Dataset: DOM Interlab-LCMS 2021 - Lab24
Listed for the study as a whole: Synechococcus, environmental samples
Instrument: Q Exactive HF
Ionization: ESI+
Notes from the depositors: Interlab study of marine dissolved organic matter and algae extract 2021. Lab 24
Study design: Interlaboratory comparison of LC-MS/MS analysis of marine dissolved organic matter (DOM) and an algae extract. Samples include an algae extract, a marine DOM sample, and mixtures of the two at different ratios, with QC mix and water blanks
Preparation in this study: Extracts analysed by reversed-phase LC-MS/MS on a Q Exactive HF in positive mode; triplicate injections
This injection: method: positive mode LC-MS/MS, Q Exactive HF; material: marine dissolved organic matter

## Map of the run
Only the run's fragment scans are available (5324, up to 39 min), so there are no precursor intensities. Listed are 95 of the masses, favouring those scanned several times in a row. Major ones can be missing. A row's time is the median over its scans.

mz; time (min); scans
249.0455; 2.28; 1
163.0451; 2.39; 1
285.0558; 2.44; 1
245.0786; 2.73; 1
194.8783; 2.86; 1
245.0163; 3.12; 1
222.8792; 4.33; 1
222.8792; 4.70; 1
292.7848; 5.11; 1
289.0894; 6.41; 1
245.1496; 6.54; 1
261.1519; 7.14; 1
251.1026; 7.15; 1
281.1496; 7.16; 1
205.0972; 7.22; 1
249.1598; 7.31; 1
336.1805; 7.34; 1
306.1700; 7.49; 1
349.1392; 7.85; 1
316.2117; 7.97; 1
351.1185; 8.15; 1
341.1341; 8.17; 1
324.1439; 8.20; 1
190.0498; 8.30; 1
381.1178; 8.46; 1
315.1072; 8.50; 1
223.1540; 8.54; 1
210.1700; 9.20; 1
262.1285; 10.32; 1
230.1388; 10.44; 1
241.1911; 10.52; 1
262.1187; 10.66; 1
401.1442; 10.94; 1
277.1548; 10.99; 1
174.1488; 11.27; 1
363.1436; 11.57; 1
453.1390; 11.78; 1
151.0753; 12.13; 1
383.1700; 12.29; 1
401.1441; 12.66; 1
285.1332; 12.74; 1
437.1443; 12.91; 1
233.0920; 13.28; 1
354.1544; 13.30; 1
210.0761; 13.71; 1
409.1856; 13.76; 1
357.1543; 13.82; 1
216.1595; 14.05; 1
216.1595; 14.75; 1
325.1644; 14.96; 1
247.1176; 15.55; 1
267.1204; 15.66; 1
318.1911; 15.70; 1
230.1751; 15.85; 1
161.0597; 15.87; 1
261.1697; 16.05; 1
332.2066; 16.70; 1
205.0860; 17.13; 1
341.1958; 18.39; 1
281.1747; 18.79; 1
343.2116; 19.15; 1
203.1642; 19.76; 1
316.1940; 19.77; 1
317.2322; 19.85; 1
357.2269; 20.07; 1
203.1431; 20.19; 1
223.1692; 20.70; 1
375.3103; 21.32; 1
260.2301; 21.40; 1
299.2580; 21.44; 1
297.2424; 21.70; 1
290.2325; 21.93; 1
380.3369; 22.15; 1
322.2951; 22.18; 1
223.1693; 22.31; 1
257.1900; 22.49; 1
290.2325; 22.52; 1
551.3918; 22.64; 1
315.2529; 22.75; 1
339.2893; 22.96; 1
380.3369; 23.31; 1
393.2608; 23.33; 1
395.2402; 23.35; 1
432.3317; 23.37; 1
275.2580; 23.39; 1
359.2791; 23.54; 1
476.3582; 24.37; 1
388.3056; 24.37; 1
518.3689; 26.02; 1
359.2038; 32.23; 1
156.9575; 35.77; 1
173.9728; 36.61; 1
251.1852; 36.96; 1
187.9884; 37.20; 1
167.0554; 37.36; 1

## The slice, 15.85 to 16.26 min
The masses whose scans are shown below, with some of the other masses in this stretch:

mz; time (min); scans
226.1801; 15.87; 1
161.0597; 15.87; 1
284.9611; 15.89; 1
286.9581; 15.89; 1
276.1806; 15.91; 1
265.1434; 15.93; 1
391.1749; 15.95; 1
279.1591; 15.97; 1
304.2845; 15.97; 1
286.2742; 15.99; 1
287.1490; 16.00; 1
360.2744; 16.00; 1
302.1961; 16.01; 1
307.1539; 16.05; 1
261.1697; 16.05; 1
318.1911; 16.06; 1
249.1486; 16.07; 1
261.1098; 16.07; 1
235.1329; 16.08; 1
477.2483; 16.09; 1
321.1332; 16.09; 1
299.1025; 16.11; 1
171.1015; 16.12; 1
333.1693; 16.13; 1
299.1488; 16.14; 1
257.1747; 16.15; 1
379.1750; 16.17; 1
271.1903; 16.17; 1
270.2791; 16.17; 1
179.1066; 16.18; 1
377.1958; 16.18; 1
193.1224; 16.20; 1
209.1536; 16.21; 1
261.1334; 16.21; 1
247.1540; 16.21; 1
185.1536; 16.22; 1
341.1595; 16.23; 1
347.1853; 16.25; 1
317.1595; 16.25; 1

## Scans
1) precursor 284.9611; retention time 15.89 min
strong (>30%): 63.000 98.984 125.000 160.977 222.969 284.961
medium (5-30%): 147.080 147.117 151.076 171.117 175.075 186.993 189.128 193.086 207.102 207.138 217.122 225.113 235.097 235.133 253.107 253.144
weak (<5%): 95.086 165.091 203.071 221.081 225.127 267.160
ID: [M+H]+ of C6H12Cl3O4P, probably Tris(2-chloroethyl) phosphate, O=P(OCCCl)(OCCCl)OCCCl. Confidence 0.72.
Candidates for C6H12Cl3O4P [M+H]+, with the chance of each:
Tris(2-chloroethyl) phosphate, O=P(OCCCl)(OCCCl)OCCCl: 0.72
not listed: 0.28

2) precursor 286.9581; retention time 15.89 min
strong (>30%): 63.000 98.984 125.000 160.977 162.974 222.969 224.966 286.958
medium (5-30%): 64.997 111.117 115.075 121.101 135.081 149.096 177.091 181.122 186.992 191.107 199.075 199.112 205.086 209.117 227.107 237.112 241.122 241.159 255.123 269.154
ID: [M+H]+ of C6H12Cl3O4P; best candidate, uncertain: Tris(2-chloroethyl) phosphate, O=P(OCCCl)(OCCCl)OCCCl. What was isolated is the M+2 isotope of that ion. Confidence 0.55.

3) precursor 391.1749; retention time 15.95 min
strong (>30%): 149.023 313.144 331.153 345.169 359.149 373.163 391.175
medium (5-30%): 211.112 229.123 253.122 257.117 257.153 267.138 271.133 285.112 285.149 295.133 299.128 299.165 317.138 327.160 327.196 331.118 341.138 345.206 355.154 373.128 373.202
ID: Ion C21H27O7+, likely [M+H]+ of C21H26O7; structure open. Confidence 0.83.
Candidates for C21H26O7 [M+H]+, with the chance of each:
COC1=CC(O)C2CC3OC(=O)CC4C(C)=C(OC)C(=O)C(C2(C)C1=O)C34C: 0.08
Salvinorin B, COC(=O)C1CC(O)C(=O)C2C1(C)CCC1C(=O)OC(c3ccoc3)CC12C: 0.06
not listed: 0.86
Peak formulas, by exact mass:
m/z 391.175 precursor
m/z 359.149 C20H23O6+ (CH4O lost)
m/z 355.154 C21H23O5+ (2 H2O lost)
m/z 345.169 C20H25O5+ (CH2O2 lost)
m/z 341.138 C20H21O5+
m/z 331.118 C18H19O6+ (C3H8O lost)
m/z 327.160 C20H23O4+ (CH2O2 + H2O lost)
m/z 317.138 C18H21O5+ (C3H6O2 lost)
m/z 313.144 C19H21O4+ (C2H6O3 lost)
m/z 299.165 C19H23O3+ (C2H4O4 lost)
m/z 299.128 C18H19O4+ (C3H8O3 lost)
m/z 295.133 C19H19O3+
m/z 285.149 C18H21O3+ (C3H6O4 lost)
m/z 285.112 C17H17O4+ (C4H10O3 lost)
m/z 271.133 C17H19O3+ (C4H8O4 lost)
m/z 267.138 C18H19O2+ (C3H8O5 lost)
m/z 257.153 C17H21O2+ (C4H6O5 lost)
m/z 257.117 C16H17O3+ (C5H10O4 lost)
m/z 253.122 C17H17O2+ (C4H10O5 lost)
m/z 229.123 C15H17O2+ (C6H10O5 lost)
m/z 211.112 C15H15O+ (C6H12O6 lost)
m/z 149.023 C8H5O3+

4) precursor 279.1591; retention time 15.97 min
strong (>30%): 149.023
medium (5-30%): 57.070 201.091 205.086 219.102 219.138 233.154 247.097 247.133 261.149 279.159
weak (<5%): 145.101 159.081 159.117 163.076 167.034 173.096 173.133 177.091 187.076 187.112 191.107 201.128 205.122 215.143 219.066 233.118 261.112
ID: Tentatively Dibutyl phthalate, CCCCOC(=O)c1ccccc1C(=O)OCCCC or a related isomer (C16H22O4, [M+H]+). Confidence 0.61.
Peak formulas, by exact mass:
m/z 279.159 precursor
m/z 261.149 C16H21O3+ (H2O lost)
m/z 247.133 C15H19O3+ (CH4O lost)
m/z 233.154 C15H21O2+ (CH2O2 lost)
m/z 219.138 C14H19O2+ (C2H4O2 lost)
m/z 219.102 C13H15O3+ (C3H8O lost)
m/z 205.086 C12H13O3+ (C4H10O lost)
m/z 201.128 C14H17O+ (C2H6O3 lost)
m/z 201.091 C13H13O2+
m/z 191.107 C12H15O2+ (C4H8O2 lost)
m/z 173.096 C12H13O+ (C4H10O3 lost)
m/z 159.117 C12H15+ (C4H8O4 lost)
m/z 159.081 C11H11O+ (C5H12O3 lost)
m/z 149.023 C8H5O3+ (C8H18O lost)
m/z 57.070 C4H9+

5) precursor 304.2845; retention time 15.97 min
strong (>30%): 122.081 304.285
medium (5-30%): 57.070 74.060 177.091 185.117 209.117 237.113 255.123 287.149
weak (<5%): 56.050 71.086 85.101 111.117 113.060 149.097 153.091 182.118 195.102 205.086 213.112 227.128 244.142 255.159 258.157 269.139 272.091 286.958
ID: Ion formula probably C17H38NO3+.

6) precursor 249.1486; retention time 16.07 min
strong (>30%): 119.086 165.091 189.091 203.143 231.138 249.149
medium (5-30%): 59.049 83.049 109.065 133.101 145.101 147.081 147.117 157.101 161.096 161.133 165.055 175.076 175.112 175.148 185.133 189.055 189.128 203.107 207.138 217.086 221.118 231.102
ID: Ion C15H21O3+, likely [M+H]+ of C15H20O3; structure open. Confidence 0.76.
Peak formulas, by exact mass:
m/z 249.149 precursor
m/z 231.138 C15H19O2+ (H2O lost)
m/z 221.118 C13H17O3+ (C2H4 lost)
m/z 207.138 C13H19O2+ (C2H2O lost)
m/z 203.143 C14H19O+ (CH2O2 lost)
m/z 203.107 C13H15O2+ (C2H6O lost)
m/z 189.128 C13H17O+ (C2H4O2 lost)
m/z 189.091 C12H13O2+ (C3H8O lost)
m/z 185.133 C14H17+ (CH2O2 + H2O lost)
m/z 175.148 C13H19+ (C2H2O3 lost)
m/z 175.112 C12H15O+ (C3H6O2 lost)
m/z 175.076 C11H11O2+ (C4H10O lost)
m/z 165.091 C10H13O2+ (C5H8O lost)
m/z 165.055 C9H9O3+ (C6H12 lost)
m/z 161.133 C12H17+ (C3H4O3 lost)
m/z 161.096 C11H13O+ (C4H8O2 lost)
m/z 157.101 C12H13+ (C3H8O3 lost)
m/z 147.117 C11H15+ (C4H6O3 lost)
m/z 147.081 C10H11O+ (C5H10O2 lost)
m/z 145.101 C11H13+ (C4H8O3 lost)
m/z 133.101 C10H13+ (C5H8O3 lost)
m/z 119.086 C9H11+ (C6H10O3 lost)
m/z 109.065 C7H9O+ (C8H12O2 lost)
m/z 83.049 C5H7O+ (C10H14O2 lost)
m/z 59.049 C3H7O+ (C12H14O2 lost)

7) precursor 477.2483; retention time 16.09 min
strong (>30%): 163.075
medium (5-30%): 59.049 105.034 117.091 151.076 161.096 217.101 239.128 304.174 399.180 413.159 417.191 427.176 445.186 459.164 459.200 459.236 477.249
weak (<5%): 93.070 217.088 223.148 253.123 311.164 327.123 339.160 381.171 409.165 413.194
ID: The ion is C26H37O8+. Confidence 0.91.
Peak formulas, by exact mass:
m/z 477.249 precursor
m/z 417.191 C23H29O7+ (C3H8O lost)
m/z 399.180 C23H27O6+
m/z 381.171 C23H25O5+
m/z 311.164 C20H23O3+ (C6H14O5 lost)
m/z 253.123 C17H17O2+
m/z 239.128 C13H19O4+
m/z 223.148 C17H19+
m/z 217.101 C17H13+
m/z 163.075 C10H11O2+
m/z 161.096 C11H13O+
m/z 151.076 C9H11O2+
m/z 117.091 C6H13O2+
m/z 105.034 C7H5O+
m/z 93.070 C7H9+
m/z 59.049 C3H7O+

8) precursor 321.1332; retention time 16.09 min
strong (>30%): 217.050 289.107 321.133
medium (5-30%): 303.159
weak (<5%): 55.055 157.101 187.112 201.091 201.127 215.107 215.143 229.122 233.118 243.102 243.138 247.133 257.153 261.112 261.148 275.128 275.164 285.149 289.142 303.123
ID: Ion C17H21O6+, likely [M+H]+ of C17H20O6; structure open. Confidence 0.95.
Peak formulas, by exact mass:
m/z 321.133 precursor
m/z 289.107 C16H17O5+ (CH4O lost)
m/z 243.138 C16H19O2+ (CH2O4 lost)
m/z 217.050 C12H9O4+ (C5H12O2 lost)

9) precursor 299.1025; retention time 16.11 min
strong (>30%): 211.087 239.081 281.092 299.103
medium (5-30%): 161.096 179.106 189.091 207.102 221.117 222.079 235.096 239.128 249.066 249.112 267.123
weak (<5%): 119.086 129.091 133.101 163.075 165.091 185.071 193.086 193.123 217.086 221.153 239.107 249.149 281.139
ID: Ion C16H15N2O4+, likely [M+H]+ of C16H14N2O4; structure open. Confidence 0.92.
Candidates for C16H14N2O4 [M+H]+, with the chance of each:
COC(=O)C(O)CC(=O)c1nccc2c1[nH]c1ccccc12 (in silico): 0.15
not listed: 0.85
Peak formulas, by exact mass:
m/z 299.103 precursor
m/z 281.092 C16H13N2O3+ (H2O lost)
m/z 249.066 C15H9N2O2+
m/z 239.081 C14H11N2O2+ (C2H4O2 lost)
m/z 217.086 C13H13O3+ (C3H2N2O lost)
m/z 211.087 C13H11N2O+ (C3H4O3 lost)
m/z 189.091 C12H13O2+ (C4H2N2O2 lost)
m/z 185.071 C11H9N2O+ (C5H6O3 lost)
m/z 163.075 C10H11O2+ (C6H4N2O2 lost)
m/z 119.086 C9H11+ (C7H4N2O4 lost)

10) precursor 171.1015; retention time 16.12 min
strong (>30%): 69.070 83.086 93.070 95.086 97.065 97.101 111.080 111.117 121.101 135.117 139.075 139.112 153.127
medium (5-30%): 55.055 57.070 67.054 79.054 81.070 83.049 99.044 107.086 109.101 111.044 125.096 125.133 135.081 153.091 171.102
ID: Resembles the [M+H]+ spectrum of Allyl hexanoate (C=CCOC(=O)CCCCC, m/z 157.1223); the precursor differs by +O -H2. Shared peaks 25, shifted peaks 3. Ion C9H15O3+, neutral C9H14O3. Treat the relationship as a lead only.
Peak formulas, by exact mass:
m/z 171.102 precursor
m/z 153.091 C9H13O2+ (H2O lost)
m/z 139.075 C8H11O2+ (CH4O lost)
m/z 135.081 C9H11O+ (2 H2O lost)
m/z 125.096 C8H13O+ (CH2O2 lost)
m/z 111.080 C7H11O+ (C2H4O2 lost)
m/z 111.044 C6H7O2+ (C3H8O lost)
m/z 99.044 C5H7O2+ (C4H8O lost)
m/z 97.101 C7H13+ (C2H2O3 lost)
m/z 97.065 C6H9O+ (C3H6O2 lost)
m/z 95.086 C7H11+ (C2H4O3 lost)
m/z 93.070 C7H9+ (C2H6O3 lost)
m/z 83.086 C6H11+ (C3H4O3 lost)
m/z 83.049 C5H7O+ (C4H8O2 lost)
m/z 81.070 C6H9+ (C3H6O3 lost)
m/z 79.054 C6H7+ (C3H8O3 lost)
m/z 69.070 C5H9+ (C4H6O3 lost)
m/z 67.054 C5H7+ (C4H8O3 lost)
m/z 57.070 C4H9+ (C5H6O3 lost)
m/z 55.055 C4H7+ (C5H8O3 lost)

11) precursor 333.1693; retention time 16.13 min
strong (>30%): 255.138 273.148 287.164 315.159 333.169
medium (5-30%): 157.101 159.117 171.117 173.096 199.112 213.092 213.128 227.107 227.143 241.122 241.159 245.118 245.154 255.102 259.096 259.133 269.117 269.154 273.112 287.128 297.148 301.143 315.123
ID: The ion is C19H25O5+. Confidence 1.00.
Peak formulas, by exact mass:
m/z 333.169 precursor
m/z 315.159 C19H23O4+ (H2O lost)
m/z 301.143 C18H21O4+ (CH4O lost)
m/z 297.148 C19H21O3+ (2 H2O lost)
m/z 287.164 C18H23O3+ (CH2O2 lost)
m/z 287.128 C17H19O4+ (C2H6O lost)
m/z 273.148 C17H21O3+ (C2H4O2 lost)
m/z 273.112 C16H17O4+ (C3H8O lost)
m/z 269.154 C18H21O2+ (CH2O2 + H2O lost)
m/z 269.117 C17H17O3+
m/z 259.133 C16H19O3+ (C3H6O2 lost)
m/z 259.096 C15H15O4+ (C4H10O lost)
m/z 255.138 C17H19O2+ (C2H6O3 lost)
m/z 255.102 C16H15O3+
m/z 245.154 C16H21O2+ (C3H4O3 lost)
m/z 245.118 C15H17O3+ (C4H8O2 lost)
m/z 241.159 C17H21O+ (C2H4O4 lost)
m/z 241.122 C16H17O2+ (C3H8O3 lost)
m/z 227.143 C16H19O+ (C3H6O4 lost)
m/z 227.107 C15H15O2+ (C4H10O3 lost)
m/z 213.128 C15H17O+ (C4H8O4 lost)
m/z 213.092 C14H13O2+ (C5H12O3 lost)
m/z 199.112 C14H15O+ (C5H10O4 lost)
m/z 173.096 C12H13O+ (C7H12O4 lost)
m/z 171.117 C13H15+ (C6H10O5 lost)
m/z 159.117 C12H15+ (C7H10O5 lost)
m/z 157.101 C12H13+ (C7H12O5 lost)

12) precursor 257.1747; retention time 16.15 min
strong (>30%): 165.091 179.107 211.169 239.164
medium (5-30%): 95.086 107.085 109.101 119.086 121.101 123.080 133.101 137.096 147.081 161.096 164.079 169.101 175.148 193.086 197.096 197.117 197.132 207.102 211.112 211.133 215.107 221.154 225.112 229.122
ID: Ion C14H25O4+, likely [M+H]+ of C14H24O4; structure open. Confidence 0.90.
Peak formulas, by exact mass:
m/z 239.164 C14H23O3+ (H2O lost)
m/z 221.154 C14H21O2+ (2 H2O lost)
m/z 211.169 C13H23O2+ (CH2O2 lost)
m/z 211.133 C12H19O3+ (C2H6O lost)
m/z 197.117 C11H17O3+ (C3H8O lost)
m/z 179.107 C11H15O2+
m/z 175.148 C13H19+
m/z 169.101 C13H13+
m/z 161.096 C11H13O+
m/z 137.096 C9H13O+ (C5H12O3 lost)
m/z 133.101 C10H13+
m/z 123.080 C8H11O+ (C6H14O3 lost)
m/z 121.101 C9H13+ (C5H12O4 lost)
m/z 119.086 C9H11+
m/z 109.101 C8H13+ (C6H12O4 lost)
m/z 107.085 C8H11+ (C6H14O4 lost)
m/z 95.086 C7H11+ (C7H14O4 lost)

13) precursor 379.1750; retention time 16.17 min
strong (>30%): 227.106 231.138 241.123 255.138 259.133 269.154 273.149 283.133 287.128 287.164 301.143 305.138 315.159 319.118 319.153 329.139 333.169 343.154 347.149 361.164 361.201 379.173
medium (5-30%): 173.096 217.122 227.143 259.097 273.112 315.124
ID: Ion C20H27O7+, likely [M+H]+ of C20H26O7; structure open. Confidence 0.86.
Peak formulas, by exact mass:
m/z 379.173 precursor
m/z 361.164 C20H25O6+ (H2O lost)
m/z 347.149 C19H23O6+ (CH4O lost)
m/z 343.154 C20H23O5+ (2 H2O lost)
m/z 333.169 C19H25O5+ (CH2O2 lost)
m/z 329.139 C19H21O5+
m/z 319.118 C17H19O6+ (C3H8O lost)
m/z 315.159 C19H23O4+ (CH2O2 + H2O lost)
m/z 315.124 C18H19O5+
m/z 305.138 C17H21O5+ (C3H6O2 lost)
m/z 301.143 C18H21O4+ (C2H6O3 lost)
m/z 287.164 C18H23O3+ (C2H4O4 lost)
m/z 287.128 C17H19O4+ (C3H8O3 lost)
m/z 283.133 C18H19O3+
m/z 273.149 C17H21O3+ (C3H6O4 lost)
m/z 273.112 C16H17O4+ (C4H10O3 lost)
m/z 269.154 C18H21O2+ (C2H6O5 lost)
m/z 259.133 C16H19O3+ (C4H8O4 lost)
m/z 259.097 C15H15O4+ (C5H12O3 lost)
m/z 255.138 C17H19O2+ (C3H8O5 lost)
m/z 241.123 C16H17O2+ (C4H10O5 lost)
m/z 231.138 C15H19O2+ (C5H8O5 lost)
m/z 227.143 C16H19O+ (C4H8O6 lost)
m/z 227.106 C15H15O2+ (C5H12O5 lost)
m/z 217.122 C14H17O2+ (C6H10O5 lost)
m/z 173.096 C12H13O+

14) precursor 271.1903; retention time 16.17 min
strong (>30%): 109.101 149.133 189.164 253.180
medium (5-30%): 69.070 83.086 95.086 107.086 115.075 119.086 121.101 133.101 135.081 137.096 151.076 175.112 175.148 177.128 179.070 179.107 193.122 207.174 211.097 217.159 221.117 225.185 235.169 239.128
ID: Ion C15H27O4+, likely [M+H]+ of C15H26O4; structure open. Confidence 0.88.
Peak formulas, by exact mass:
m/z 253.180 C15H25O3+ (H2O lost)
m/z 235.169 C15H23O2+ (2 H2O lost)
m/z 225.185 C14H25O2+ (CH2O2 lost)
m/z 217.159 C15H21O+ (3 H2O lost)
m/z 207.174 C14H23O+ (CH2O2 + H2O lost)
m/z 193.122 C12H17O2+
m/z 189.164 C14H21+
m/z 177.128 C12H17O+
m/z 175.148 C13H19+
m/z 175.112 C12H15O+
m/z 149.133 C11H17+ (C4H10O4 lost)
m/z 137.096 C9H13O+ (C6H14O3 lost)
m/z 135.081 C9H11O+
m/z 133.101 C10H13+
m/z 121.101 C9H13+ (C6H14O4 lost)
m/z 119.086 C9H11+
m/z 115.075 C6H11O2+ (C9H16O2 lost)
m/z 109.101 C8H13+ (C7H14O4 lost)
m/z 107.086 C8H11+ (C7H16O4 lost)
m/z 95.086 C7H11+ (C8H16O4 lost)
m/z 83.086 C6H11+ (C9H16O4 lost)
m/z 69.070 C5H9+

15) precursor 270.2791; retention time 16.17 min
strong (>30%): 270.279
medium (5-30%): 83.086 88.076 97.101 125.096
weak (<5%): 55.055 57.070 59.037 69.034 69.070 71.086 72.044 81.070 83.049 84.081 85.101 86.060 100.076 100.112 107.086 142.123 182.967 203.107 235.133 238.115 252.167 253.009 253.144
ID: Ion C17H36NO+, likely [M+H]+ of C17H35NO; structure open. Confidence 0.96.
Peak formulas, by exact mass:
m/z 270.279 precursor
m/z 142.123 C8H16NO+ (C9H20 lost)
m/z 125.096 C8H13O+
m/z 107.086 C8H11+
m/z 100.112 C6H14N+ (C11H22O lost)
m/z 100.076 C5H10NO+ (C12H26 lost)
m/z 97.101 C7H13+ (C10H23NO lost)
m/z 88.076 C4H10NO+ (C13H26 lost)
m/z 86.060 C4H8NO+ (C13H28 lost)
m/z 85.101 C6H13+ (C11H23NO lost)
m/z 84.081 C5H10N+ (C12H26O lost)
m/z 83.086 C6H11+ (C11H25NO lost)
m/z 83.049 C5H7O+
m/z 81.070 C6H9+
m/z 72.044 C3H6NO+ (C14H30 lost)
m/z 71.086 C5H11+ (C12H25NO lost)
m/z 69.070 C5H9+
m/z 69.034 C4H5O+
m/z 57.070 C4H9+
m/z 55.055 C4H7+

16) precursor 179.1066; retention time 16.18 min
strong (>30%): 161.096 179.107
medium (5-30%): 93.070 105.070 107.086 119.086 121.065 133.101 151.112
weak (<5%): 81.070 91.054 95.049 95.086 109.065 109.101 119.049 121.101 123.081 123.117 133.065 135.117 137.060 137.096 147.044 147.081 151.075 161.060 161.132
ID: The ion is C11H15O2+. Confidence 1.00.
Peak formulas, by exact mass:
m/z 179.107 precursor
m/z 161.096 C11H13O+ (H2O lost)
m/z 151.112 C10H15O+ (CO lost)
m/z 151.075 C9H11O2+ (C2H4 lost)
m/z 147.081 C10H11O+ (CH4O lost)
m/z 137.096 C9H13O+ (C2H2O lost)
m/z 137.060 C8H9O2+ (C3H6 lost)
m/z 135.117 C10H15+ (CO2 lost)
m/z 133.101 C10H13+ (CH2O2 lost)
m/z 133.065 C9H9O+ (C2H6O lost)
m/z 123.117 C9H15+ (C2O2 lost)
m/z 123.081 C8H11O+ (C3H4O lost)
m/z 121.101 C9H13+ (C2H2O2 lost)
m/z 121.065 C8H9O+ (C3H6O lost)
m/z 119.086 C9H11+ (C2H4O2 lost)
m/z 119.049 C8H7O+ (C3H8O lost)
m/z 109.101 C8H13+ (C3H2O2 lost)
m/z 109.065 C7H9O+ (C4H6O lost)
m/z 107.086 C8H11+ (C3H4O2 lost)
m/z 105.070 C8H9+ (C3H6O2 lost)
m/z 95.086 C7H11+ (C4H4O2 lost)
m/z 95.049 C6H7O+ (C5H8O lost)
m/z 93.070 C7H9+ (C4H6O2 lost)
m/z 91.054 C7H7+ (C4H8O2 lost)
m/z 81.070 C6H9+ (C5H6O2 lost)

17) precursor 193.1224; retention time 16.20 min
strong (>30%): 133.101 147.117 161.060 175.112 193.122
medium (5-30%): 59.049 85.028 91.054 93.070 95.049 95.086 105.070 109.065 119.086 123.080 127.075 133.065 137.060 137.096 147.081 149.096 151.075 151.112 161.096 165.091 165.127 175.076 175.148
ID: The ion is C12H17O2+. Confidence 1.00.
Candidates for C12H18O3 [M+H-H2O]+, with the chance of each:
Jasmonic acid, CCC=CCC1C(=O)CCC1CC(=O)O: 0.14
not listed: 0.86
Peak formulas, by exact mass:
m/z 193.122 precursor
m/z 175.112 C12H15O+ (H2O lost)
m/z 165.127 C11H17O+ (CO lost)
m/z 165.091 C10H13O2+ (C2H4 lost)
m/z 161.096 C11H13O+ (CH4O lost)
m/z 151.112 C10H15O+ (C2H2O lost)
m/z 151.075 C9H11O2+ (C3H6 lost)
m/z 149.096 C10H13O+ (C2H4O lost)
m/z 147.117 C11H15+ (CH2O2 lost)
m/z 147.081 C10H11O+ (C2H6O lost)
m/z 137.096 C9H13O+ (C3H4O lost)
m/z 137.060 C8H9O2+ (C4H8 lost)
m/z 133.101 C10H13+ (C2H4O2 lost)
m/z 133.065 C9H9O+ (C3H8O lost)
m/z 127.075 C7H11O2+ (C5H6 lost)
m/z 123.080 C8H11O+ (C4H6O lost)
m/z 119.086 C9H11+ (C3H6O2 lost)
m/z 109.065 C7H9O+ (C5H8O lost)
m/z 105.070 C8H9+ (C4H8O2 lost)
m/z 95.086 C7H11+ (C5H6O2 lost)
m/z 95.049 C6H7O+ (C6H10O lost)
m/z 93.070 C7H9+ (C5H8O2 lost)
m/z 91.054 C7H7+ (C5H10O2 lost)
m/z 85.028 C4H5O2+ (C8H12 lost)
m/z 59.049 C3H7O+ (C9H10O lost)

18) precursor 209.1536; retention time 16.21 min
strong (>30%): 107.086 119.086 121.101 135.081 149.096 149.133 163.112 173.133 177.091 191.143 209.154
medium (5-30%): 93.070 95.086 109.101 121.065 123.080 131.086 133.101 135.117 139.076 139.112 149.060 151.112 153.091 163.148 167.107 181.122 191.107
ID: The ion is C13H21O2+. Confidence 1.00.
Peak formulas, by exact mass:
m/z 209.154 precursor
m/z 191.143 C13H19O+ (H2O lost)
m/z 181.122 C11H17O2+ (C2H4 lost)
m/z 173.133 C13H17+ (2 H2O lost)
m/z 167.107 C10H15O2+ (C3H6 lost)
m/z 163.148 C12H19+ (CH2O2 lost)
m/z 163.112 C11H15O+ (C2H6O lost)
m/z 153.091 C9H13O2+ (C4H8 lost)
m/z 151.112 C10H15O+ (C3H6O lost)
m/z 149.133 C11H17+ (C2H4O2 lost)
m/z 149.096 C10H13O+ (C3H8O lost)
m/z 139.112 C9H15O+ (C4H6O lost)
m/z 139.076 C8H11O2+ (C5H10 lost)
m/z 135.117 C10H15+ (C3H6O2 lost)
m/z 135.081 C9H11O+ (C4H10O lost)
m/z 133.101 C10H13+ (C3H8O2 lost)
m/z 131.086 C10H11+
m/z 123.080 C8H11O+ (C5H10O lost)
m/z 121.101 C9H13+ (C4H8O2 lost)
m/z 121.065 C8H9O+ (C5H12O lost)
m/z 119.086 C9H11+ (C4H10O2 lost)
m/z 109.101 C8H13+ (C5H8O2 lost)
m/z 107.086 C8H11+ (C5H10O2 lost)
m/z 95.086 C7H11+ (C6H10O2 lost)
m/z 93.070 C7H9+ (C6H12O2 lost)

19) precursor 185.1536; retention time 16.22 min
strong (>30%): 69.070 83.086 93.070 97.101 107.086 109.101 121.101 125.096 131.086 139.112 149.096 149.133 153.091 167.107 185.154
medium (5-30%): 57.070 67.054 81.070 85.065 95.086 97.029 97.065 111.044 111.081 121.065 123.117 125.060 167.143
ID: The ion is C11H21O2+. Confidence 1.00.
Peak formulas, by exact mass:
m/z 185.154 precursor
m/z 167.143 C11H19O+ (H2O lost)
m/z 149.133 C11H17+ (2 H2O lost)
m/z 139.112 C9H15O+ (C2H6O lost)
m/z 125.096 C8H13O+ (C3H8O lost)
m/z 123.117 C9H15+ (C2H6O2 lost)
m/z 121.101 C9H13+
m/z 111.081 C7H11O+ (C4H10O lost)
m/z 109.101 C8H13+ (C3H8O2 lost)
m/z 107.086 C8H11+
m/z 97.101 C7H13+ (C4H8O2 lost)
m/z 97.065 C6H9O+ (C5H12O lost)
m/z 95.086 C7H11+ (C4H10O2 lost)
m/z 93.070 C7H9+
m/z 85.065 C5H9O+ (C6H12O lost)
m/z 83.086 C6H11+ (C5H10O2 lost)
m/z 81.070 C6H9+ (C5H12O2 lost)
m/z 69.070 C5H9+ (C6H12O2 lost)
m/z 67.054 C5H7+ (C6H14O2 lost)
m/z 57.070 C4H9+ (C7H12O2 lost)

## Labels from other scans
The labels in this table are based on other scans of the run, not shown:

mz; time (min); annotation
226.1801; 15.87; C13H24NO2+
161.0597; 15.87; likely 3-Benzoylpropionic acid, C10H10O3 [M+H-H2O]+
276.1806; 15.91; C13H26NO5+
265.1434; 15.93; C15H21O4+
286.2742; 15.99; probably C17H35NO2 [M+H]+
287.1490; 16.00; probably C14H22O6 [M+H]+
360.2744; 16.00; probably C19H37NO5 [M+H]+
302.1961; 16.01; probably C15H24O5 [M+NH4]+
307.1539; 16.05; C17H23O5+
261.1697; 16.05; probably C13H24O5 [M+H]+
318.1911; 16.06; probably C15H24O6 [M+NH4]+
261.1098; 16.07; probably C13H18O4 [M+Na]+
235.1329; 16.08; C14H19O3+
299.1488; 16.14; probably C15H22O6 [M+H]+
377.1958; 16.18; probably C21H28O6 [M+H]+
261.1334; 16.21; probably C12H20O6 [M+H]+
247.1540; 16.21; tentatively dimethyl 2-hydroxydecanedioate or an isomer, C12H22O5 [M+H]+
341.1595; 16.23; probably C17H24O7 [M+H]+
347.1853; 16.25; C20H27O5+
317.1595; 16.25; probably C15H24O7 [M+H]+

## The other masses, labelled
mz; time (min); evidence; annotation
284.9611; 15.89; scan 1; likely Tris(2-chloroethyl) phosphate, C6H12Cl3O4P [M+H]+, usually a lab contaminant
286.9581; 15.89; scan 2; perhaps an isotope peak of C6H13Cl3O4P+
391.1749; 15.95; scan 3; probably C21H26O7 [M+H]+
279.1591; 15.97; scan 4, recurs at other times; tentatively Dibutyl phthalate or an isomer, C16H22O4 [M+H]+, usually a lab contaminant (perhaps background, or a peak's tail)
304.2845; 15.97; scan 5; tentatively C17H38NO3+
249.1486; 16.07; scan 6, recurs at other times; probably C15H20O3 [M+H]+ (perhaps background, or a peak's tail)
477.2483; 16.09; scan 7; C26H37O8+
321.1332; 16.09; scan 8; probably C17H20O6 [M+H]+
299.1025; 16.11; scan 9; probably C16H14N2O4 [M+H]+
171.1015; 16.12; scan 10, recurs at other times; probably C9H14O3 [M+H]+ (perhaps background, or a peak's tail)
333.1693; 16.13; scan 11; C19H25O5+
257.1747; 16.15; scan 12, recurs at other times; probably C14H24O4 [M+H]+ (perhaps background, or a peak's tail)
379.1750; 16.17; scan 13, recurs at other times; probably C20H26O7 [M+H]+ (perhaps background, or a peak's tail)
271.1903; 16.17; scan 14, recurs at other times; probably C15H26O4 [M+H]+ (perhaps background, or a peak's tail)
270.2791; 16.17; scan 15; probably C17H35NO [M+H]+
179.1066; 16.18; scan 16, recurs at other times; C11H15O2+ (perhaps background, or a peak's tail)
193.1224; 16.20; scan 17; C12H17O2+
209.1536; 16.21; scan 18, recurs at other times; C13H21O2+ (perhaps background, or a peak's tail)
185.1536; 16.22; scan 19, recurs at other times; C11H21O2+ (perhaps background, or a peak's tail)